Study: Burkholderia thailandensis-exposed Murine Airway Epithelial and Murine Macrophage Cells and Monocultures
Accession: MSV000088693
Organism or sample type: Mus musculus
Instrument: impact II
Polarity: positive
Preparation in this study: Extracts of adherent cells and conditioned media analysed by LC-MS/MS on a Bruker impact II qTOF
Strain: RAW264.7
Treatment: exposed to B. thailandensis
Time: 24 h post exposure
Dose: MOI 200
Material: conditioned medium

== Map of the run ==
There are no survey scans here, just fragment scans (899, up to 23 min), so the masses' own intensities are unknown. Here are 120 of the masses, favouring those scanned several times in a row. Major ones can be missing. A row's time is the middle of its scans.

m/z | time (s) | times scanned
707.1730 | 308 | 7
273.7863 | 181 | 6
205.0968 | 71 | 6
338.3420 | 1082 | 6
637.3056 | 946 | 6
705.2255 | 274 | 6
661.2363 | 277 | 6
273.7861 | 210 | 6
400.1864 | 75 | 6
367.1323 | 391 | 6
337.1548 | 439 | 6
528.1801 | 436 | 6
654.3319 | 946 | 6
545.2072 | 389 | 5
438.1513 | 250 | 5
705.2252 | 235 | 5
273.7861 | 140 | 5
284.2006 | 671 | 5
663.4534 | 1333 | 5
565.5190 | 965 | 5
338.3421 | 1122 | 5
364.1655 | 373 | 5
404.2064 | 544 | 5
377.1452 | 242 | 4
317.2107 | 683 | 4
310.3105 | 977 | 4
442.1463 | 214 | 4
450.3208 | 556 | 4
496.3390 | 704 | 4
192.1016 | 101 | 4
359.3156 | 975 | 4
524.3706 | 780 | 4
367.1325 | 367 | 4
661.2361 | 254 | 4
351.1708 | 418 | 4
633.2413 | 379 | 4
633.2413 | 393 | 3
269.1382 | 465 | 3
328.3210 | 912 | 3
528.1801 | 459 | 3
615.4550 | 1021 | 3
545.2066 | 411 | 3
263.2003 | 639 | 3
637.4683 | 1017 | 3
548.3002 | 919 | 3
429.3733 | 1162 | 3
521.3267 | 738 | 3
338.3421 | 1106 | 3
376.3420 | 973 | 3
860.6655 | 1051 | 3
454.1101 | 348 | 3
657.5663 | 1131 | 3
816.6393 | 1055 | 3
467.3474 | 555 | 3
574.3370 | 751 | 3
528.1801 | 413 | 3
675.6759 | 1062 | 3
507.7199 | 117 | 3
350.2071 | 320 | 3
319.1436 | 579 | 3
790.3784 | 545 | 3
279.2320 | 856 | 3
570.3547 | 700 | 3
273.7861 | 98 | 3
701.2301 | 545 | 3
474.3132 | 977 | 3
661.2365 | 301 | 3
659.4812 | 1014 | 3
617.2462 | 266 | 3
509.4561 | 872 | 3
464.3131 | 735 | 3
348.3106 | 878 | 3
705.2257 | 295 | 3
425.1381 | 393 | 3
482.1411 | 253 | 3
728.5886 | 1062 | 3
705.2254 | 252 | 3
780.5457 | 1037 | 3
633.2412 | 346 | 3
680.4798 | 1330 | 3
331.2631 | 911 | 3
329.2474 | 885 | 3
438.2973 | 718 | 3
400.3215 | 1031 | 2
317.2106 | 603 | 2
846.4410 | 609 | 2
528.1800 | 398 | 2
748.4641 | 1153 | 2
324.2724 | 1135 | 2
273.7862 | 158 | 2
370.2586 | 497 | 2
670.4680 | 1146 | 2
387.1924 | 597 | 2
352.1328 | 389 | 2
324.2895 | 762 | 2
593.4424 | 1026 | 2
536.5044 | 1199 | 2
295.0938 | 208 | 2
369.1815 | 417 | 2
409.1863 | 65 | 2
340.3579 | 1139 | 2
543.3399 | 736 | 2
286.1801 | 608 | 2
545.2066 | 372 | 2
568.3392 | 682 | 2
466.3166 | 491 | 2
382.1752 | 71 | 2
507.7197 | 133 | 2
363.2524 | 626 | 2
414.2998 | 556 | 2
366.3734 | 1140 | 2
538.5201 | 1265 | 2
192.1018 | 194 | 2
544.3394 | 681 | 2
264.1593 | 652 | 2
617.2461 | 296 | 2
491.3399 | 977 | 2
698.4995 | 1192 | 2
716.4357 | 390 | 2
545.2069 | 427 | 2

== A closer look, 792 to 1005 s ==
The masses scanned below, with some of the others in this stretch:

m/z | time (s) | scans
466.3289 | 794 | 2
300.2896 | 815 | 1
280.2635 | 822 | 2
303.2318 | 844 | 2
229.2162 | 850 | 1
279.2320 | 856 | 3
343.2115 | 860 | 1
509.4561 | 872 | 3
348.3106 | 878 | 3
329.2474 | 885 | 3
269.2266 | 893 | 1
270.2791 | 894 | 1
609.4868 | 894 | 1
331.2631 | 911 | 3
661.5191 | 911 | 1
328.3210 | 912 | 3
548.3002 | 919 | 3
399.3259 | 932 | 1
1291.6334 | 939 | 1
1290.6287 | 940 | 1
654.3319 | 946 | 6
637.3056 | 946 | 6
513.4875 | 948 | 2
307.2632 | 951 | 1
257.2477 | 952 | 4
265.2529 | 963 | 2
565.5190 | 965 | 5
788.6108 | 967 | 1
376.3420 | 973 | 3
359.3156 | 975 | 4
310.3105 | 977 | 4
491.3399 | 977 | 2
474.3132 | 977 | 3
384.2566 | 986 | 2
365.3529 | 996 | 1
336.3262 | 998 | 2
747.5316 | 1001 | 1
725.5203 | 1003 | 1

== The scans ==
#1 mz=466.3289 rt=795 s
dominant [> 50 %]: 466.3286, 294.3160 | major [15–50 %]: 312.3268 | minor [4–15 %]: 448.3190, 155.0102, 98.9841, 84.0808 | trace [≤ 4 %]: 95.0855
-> Peaks explained: 312.3268 C20H42NO+, 294.3160 C20H40N+. Likely formula C23H48NO6P ([M+H]+, ion C23H49NO6P+). (p = 0.94) Class: Glycerophospholipids.

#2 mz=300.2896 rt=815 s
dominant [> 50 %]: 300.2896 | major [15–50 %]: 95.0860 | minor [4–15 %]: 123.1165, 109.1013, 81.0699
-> Assigned product ions: 109.1013 C8H13+, 95.0860 C7H11+, 81.0699 C6H9+. Ion formula C18H38NO2+; adduct and structure open. (p = 0.97)

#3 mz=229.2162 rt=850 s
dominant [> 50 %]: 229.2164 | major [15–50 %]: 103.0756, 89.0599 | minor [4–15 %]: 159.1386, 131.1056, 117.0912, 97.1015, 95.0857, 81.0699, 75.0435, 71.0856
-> Fragment formulas: 117.0912 C6H13O2+, 103.0756 C5H11O2+, 71.0856 C5H11+. Likely formula C14H28O2 ([M+H]+, ion C14H29O2+). (p = 0.95). Class: Fatty Acyls.
Chance of each structure for C14H28O2 [M+H]+:
Ethyl dodecanoate, CCCCCCCCCCCC(=O)OCC (0.08)
Myristic acid, CCCCCCCCCCCCCC(=O)O (0.07)
other (0.85)

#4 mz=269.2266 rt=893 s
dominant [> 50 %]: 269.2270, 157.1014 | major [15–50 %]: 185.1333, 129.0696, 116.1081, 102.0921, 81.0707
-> Peaks explained: 185.1333 C14H17+, 157.1014 C12H13+, 129.0696 C10H9+, 81.0707 C6H9+. Best ion formula, uncertain: C20H29+. (p = 0.72)

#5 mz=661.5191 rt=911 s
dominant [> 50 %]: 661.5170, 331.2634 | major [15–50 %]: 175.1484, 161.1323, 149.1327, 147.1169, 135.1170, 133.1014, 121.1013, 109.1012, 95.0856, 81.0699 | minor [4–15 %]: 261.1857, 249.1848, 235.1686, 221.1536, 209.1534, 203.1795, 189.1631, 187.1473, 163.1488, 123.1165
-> Best ion formula, uncertain: C44H69O4+. (p = 0.74)

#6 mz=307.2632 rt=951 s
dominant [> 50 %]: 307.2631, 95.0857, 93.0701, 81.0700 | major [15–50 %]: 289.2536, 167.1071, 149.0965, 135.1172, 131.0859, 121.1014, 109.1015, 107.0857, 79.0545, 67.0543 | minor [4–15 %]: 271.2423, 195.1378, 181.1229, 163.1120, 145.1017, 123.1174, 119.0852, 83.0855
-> A weak lead: FA 20:3, C20H34O2, [M+H]+. (p = 0.57)

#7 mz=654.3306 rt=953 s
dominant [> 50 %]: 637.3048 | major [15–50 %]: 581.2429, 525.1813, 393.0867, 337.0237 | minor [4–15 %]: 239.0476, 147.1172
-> Fragments: 637.3048 C33H51O8P2+, 581.2429 C29H43O8P2+. Tentatively CC(C)(C)c1ccc(OP2(=O)OCC3(CO2)COP(=O)(Oc2ccc(C(C)(C)C)cc2C(C)(C)C)OC3)c(C(C)(C)C)c1 (C33H50O8P2, [M+NH4]+). (p = 0.66).
Chance of each structure for C33H50O8P2 [M+NH4]+:
CC(C)(C)c1ccc(OP2(=O)OCC3(CO2)COP(=O)(Oc2ccc(C(C)(C)C)cc2C(C)(C)C)OC3)c(C(C)(C)C)c1 (0.66)
other (0.34)

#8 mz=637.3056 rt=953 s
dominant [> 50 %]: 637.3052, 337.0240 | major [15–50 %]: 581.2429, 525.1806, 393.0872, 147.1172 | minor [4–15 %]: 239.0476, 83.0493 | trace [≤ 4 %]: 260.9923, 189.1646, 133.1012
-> Appears at about the same time as scan 7, and together they fit one molecule, C33H50O8P2, as [M+NH4]+ there and [M+H]+ here. Tentatively CC(C)(C)c1ccc(OP2(=O)OCC3(CO2)COP(=O)(Oc2ccc(C(C)(C)C)cc2C(C)(C)C)OC3)c(C(C)(C)C)c1 (C33H50O8P2, [M+H]+). This scan alone may not settle the call. (p = 0.60).
Chance of each structure for C33H50O8P2 [M+H]+:
CC(C)(C)c1ccc(OP2(=O)OCC3(CO2)COP(=O)(Oc2ccc(C(C)(C)C)cc2C(C)(C)C)OC3)c(C(C)(C)C)c1 (0.60)
other (0.40)

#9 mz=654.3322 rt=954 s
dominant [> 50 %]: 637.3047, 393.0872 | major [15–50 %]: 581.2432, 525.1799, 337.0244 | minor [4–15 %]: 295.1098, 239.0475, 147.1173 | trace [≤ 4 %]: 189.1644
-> Fragment formulas: 637.3047 C33H51O8P2+, 393.0872 C15H23O8P2+. Tentatively CC(C)(C)c1ccc(OP2(=O)OCC3(CO2)COP(=O)(Oc2ccc(C(C)(C)C)cc2C(C)(C)C)OC3)c(C(C)(C)C)c1 (C33H50O8P2, [M+NH4]+). (p = 0.66). Class: Organic phosphoric acids and derivatives.
Chance of each structure for C33H50O8P2 [M+NH4]+:
CC(C)(C)c1ccc(OP2(=O)OCC3(CO2)COP(=O)(Oc2ccc(C(C)(C)C)cc2C(C)(C)C)OC3)c(C(C)(C)C)c1 (0.66)
other (0.34)

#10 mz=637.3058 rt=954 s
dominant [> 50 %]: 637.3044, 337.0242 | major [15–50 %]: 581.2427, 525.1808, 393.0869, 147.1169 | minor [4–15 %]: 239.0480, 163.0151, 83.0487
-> Comes out with scan 7, and the two masses fit one molecule, C33H50O8P2, as [M+NH4]+ there and [M+H]+ here. Tentatively CC(C)(C)c1ccc(OP2(=O)OCC3(CO2)COP(=O)(Oc2ccc(C(C)(C)C)cc2C(C)(C)C)OC3)c(C(C)(C)C)c1 (C33H50O8P2, [M+H]+). (p = 0.63).
Chance of each structure for C33H50O8P2 [M+H]+:
CC(C)(C)c1ccc(OP2(=O)OCC3(CO2)COP(=O)(Oc2ccc(C(C)(C)C)cc2C(C)(C)C)OC3)c(C(C)(C)C)c1 (0.63)
other (0.37)

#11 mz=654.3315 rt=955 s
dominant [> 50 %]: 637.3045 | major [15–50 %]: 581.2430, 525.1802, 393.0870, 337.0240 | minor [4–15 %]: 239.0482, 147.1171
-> Peaks explained: 637.3045 C33H51O8P2+, 581.2430 C29H43O8P2+, 393.0870 C15H23O8P2+, 337.0240 C11H15O8P2+. Tentatively CC(C)(C)c1ccc(OP2(=O)OCC3(CO2)COP(=O)(Oc2ccc(C(C)(C)C)cc2C(C)(C)C)OC3)c(C(C)(C)C)c1 (C33H50O8P2, [M+NH4]+). (p = 0.62).
Chance of each structure for C33H50O8P2 [M+NH4]+:
CC(C)(C)c1ccc(OP2(=O)OCC3(CO2)COP(=O)(Oc2ccc(C(C)(C)C)cc2C(C)(C)C)OC3)c(C(C)(C)C)c1 (0.62)
other (0.38)

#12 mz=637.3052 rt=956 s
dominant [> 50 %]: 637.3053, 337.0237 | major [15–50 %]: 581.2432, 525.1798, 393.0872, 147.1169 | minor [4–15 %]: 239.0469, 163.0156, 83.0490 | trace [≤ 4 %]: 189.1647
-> Elutes with scan 7, and together they fit one molecule, C33H50O8P2, as [M+NH4]+ there and [M+H]+ here. Tentatively CC(C)(C)c1ccc(OP2(=O)OCC3(CO2)COP(=O)(Oc2ccc(C(C)(C)C)cc2C(C)(C)C)OC3)c(C(C)(C)C)c1 (C33H50O8P2, [M+H]+). (p = 0.63).
Chance of each structure for C33H50O8P2 [M+H]+:
CC(C)(C)c1ccc(OP2(=O)OCC3(CO2)COP(=O)(Oc2ccc(C(C)(C)C)cc2C(C)(C)C)OC3)c(C(C)(C)C)c1 (0.63)
other (0.37)

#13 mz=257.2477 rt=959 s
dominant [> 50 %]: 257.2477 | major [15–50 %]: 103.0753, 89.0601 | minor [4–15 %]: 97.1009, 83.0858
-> [M+H]+ of C16H32O2; a weak lead is Ethyl myristate, CCCCCCCCCCCCCC(=O)OCC or something close to it. (p = 0.57).
Chance of each structure for C16H32O2 [M+H]+:
Ethyl myristate, CCCCCCCCCCCCCC(=O)OCC (0.38)
Palmitic acid, CCCCCCCCCCCCCCCC(=O)O (0.22)
Methyl pentadecanoate, CCCCCCCCCCCCCCC(=O)OC (0.09)
other (0.31)

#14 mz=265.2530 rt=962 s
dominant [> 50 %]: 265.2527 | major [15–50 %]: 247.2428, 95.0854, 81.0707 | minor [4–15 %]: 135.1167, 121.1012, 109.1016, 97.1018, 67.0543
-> Likely formula C18H34O2 ([M+H-H2O]+, ion C18H33O+). (p = 0.78)

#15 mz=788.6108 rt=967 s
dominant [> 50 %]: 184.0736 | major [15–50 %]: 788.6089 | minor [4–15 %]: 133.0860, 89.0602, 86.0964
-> By mass alone: 133.0860 C6H13O3+, 89.0602 C4H9O2+.

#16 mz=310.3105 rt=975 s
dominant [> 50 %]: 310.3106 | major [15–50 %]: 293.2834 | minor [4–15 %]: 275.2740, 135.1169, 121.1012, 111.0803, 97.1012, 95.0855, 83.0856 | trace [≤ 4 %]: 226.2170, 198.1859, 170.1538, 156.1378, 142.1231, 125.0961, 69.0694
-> Assigned product ions: 293.2834 C20H37O+, 97.1012 C7H13+. Probably FA 20:1 amide, C20H39NO, as [M+H]+. (p = 0.84)

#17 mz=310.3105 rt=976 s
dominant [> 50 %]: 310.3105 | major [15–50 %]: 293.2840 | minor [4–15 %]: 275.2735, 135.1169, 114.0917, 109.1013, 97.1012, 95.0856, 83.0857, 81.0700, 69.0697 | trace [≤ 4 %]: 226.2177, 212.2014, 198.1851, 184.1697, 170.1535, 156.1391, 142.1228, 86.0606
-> Fragments: 293.2840 C20H37O+, 275.2735 C20H35+, 114.0917 C6H12NO+, 97.1012 C7H13+, 95.0856 C7H11+, 83.0857 C6H11+. Likely formula C20H39NO ([M+H]+, ion C20H40NO+). (p = 0.83)

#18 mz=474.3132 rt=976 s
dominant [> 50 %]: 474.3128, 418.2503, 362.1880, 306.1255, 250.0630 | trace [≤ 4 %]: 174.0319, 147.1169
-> Best ion formula, uncertain: C28H45NO3P+. (p = 0.72).
Chance of each structure for C28H44NO3P [M+H]+:
CC(C)(C)c1ccc(OP(N)(=O)Oc2ccc(C(C)(C)C)cc2C(C)(C)C)c(C(C)(C)C)c1 (in silico) (0.18)
other (0.82)

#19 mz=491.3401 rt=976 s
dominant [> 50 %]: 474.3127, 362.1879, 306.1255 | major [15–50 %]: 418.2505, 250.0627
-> Best ion formula, uncertain: C28H48N2O3P+. Another ion of the same compound would help confirm this. (p = 0.59)

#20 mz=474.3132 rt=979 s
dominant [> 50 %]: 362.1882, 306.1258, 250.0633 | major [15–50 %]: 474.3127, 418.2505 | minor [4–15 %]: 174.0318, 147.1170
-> Fragment formulas: 418.2505 C24H37NO3P+, 362.1882 C20H29NO3P+, 306.1258 C16H21NO3P+, 250.0633 C12H13NO3P+, 174.0318 C6H9NO3P+, 147.1170 C11H15+. Best ion formula, uncertain: C28H45NO3P+. (p = 0.72). Class: Benzene and substituted derivatives.
Chance of each structure for C28H44NO3P [M+H]+:
CC(C)(C)c1ccc(OP(N)(=O)Oc2ccc(C(C)(C)C)cc2C(C)(C)C)c(C(C)(C)C)c1 (in silico) (0.18)
other (0.82)

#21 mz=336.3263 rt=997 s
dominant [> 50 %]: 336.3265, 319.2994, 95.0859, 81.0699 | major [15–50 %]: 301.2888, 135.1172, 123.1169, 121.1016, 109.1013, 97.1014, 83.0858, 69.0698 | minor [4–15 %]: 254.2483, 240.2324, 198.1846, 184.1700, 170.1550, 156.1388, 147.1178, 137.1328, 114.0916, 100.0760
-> Fragment formulas: 319.2994 C22H39O+, 109.1013 C8H13+, 97.1014 C7H13+, 95.0859 C7H11+, 83.0858 C6H11+, 81.0699 C6H9+. Likely formula C22H41NO ([M+H]+, ion C22H42NO+). (p = 0.90)

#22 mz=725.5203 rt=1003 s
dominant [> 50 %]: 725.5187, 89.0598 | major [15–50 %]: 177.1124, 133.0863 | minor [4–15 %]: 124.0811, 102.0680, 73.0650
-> Formula candidates: C41H73O10+ 0.69. The first would be C41H72O10 as [M+H]+. By mass alone: 133.0863 C6H13O3+, 89.0598 C4H9O2+, 73.0650 C4H9O+.

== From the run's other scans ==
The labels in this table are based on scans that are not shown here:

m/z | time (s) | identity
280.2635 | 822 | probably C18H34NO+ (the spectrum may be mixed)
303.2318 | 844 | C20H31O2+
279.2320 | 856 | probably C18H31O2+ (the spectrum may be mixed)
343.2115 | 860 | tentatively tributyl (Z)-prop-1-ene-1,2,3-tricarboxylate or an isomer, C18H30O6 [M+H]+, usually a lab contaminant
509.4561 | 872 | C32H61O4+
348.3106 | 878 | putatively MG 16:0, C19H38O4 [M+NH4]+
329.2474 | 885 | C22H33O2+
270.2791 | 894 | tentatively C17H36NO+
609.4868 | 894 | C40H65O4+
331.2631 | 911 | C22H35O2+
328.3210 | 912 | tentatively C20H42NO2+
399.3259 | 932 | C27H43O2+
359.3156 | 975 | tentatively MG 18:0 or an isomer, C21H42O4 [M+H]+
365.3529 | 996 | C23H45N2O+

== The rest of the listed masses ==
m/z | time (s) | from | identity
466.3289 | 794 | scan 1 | probably C23H48NO6P [M+H]+
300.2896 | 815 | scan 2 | C18H38NO2+
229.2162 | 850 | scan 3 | probably C14H28O2 [M+H]+
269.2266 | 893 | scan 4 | tentatively C20H29+
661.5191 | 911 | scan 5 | tentatively C44H69O4+
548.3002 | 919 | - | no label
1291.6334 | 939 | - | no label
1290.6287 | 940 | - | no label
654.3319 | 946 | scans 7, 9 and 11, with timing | probably [M+NH4]+ of the molecule that gives 637.3056 (C33H50O8P2), usually a lab contaminant
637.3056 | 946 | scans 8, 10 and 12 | tentatively CC(C)(C)c1ccc(OP2(=O)OCC3(CO2)COP(=O)(Oc2ccc(C(C)(C)C)cc2C(C)(C)C)OC3)c(C(C)(C)C)c1, C33H50O8P2 [M+H]+, usually a lab contaminant
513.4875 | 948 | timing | probably [2M+H]+ of the molecule that gives 257.2477 (tentatively Ethyl myristate or an isomer)
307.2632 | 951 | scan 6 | tentatively FA 20:3, C20H34O2 [M+H]+
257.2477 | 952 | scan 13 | tentatively Ethyl myristate or an isomer, C16H32O2 [M+H]+
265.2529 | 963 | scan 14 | probably C18H34O2 [M+H-H2O]+
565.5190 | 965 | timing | probably [2M+H]+ of the molecule that gives 265.2529 (C18H34O2)
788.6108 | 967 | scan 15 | no label
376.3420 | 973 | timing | probably [M+NH4]+ of the molecule that gives 359.3156 (tentatively MG 18:0 or an isomer)
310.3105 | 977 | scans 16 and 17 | likely FA 20:1 amide, C20H39NO [M+H]+, usually a lab contaminant
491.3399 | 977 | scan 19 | tentatively C28H48N2O3P+
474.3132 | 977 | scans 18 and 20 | tentatively C28H45NO3P+
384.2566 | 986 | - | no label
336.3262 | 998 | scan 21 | probably C22H41NO [M+H]+
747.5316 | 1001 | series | likely an ethoxylated polymer, one of a series with steps of C2H4O
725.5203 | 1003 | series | likely an ethoxylated polymer, one of a series with steps of C2H4O

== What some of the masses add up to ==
- At 946 s, 2 masses probably come from one molecule, tentatively CC(C)(C)c1ccc(OP2(=O)OCC3(CO2)COP(=O)(Oc2ccc(C(C)(C)C)cc2C(C)(C)C)OC3)c(C(C)(C)C)c1 (C33H50O8P2), usually a lab contaminant: 637.3056 [M+H]+ and 654.3319 [M+NH4]+.
- At 952 s, 2 masses probably come from one molecule, tentatively Ethyl myristate or an isomer (C16H32O2): 257.2477 [M+H]+ and 513.4875 [2M+H]+.
- At 963 s, 2 masses probably come from one molecule, C18H34O2: 265.2529 [M+H-H2O]+ and 565.5190 [2M+H]+.
- At 975 s, 2 masses probably come from one molecule, tentatively MG 18:0 or an isomer (C21H42O4): 359.3156 [M+H]+ and 376.3420 [M+NH4]+.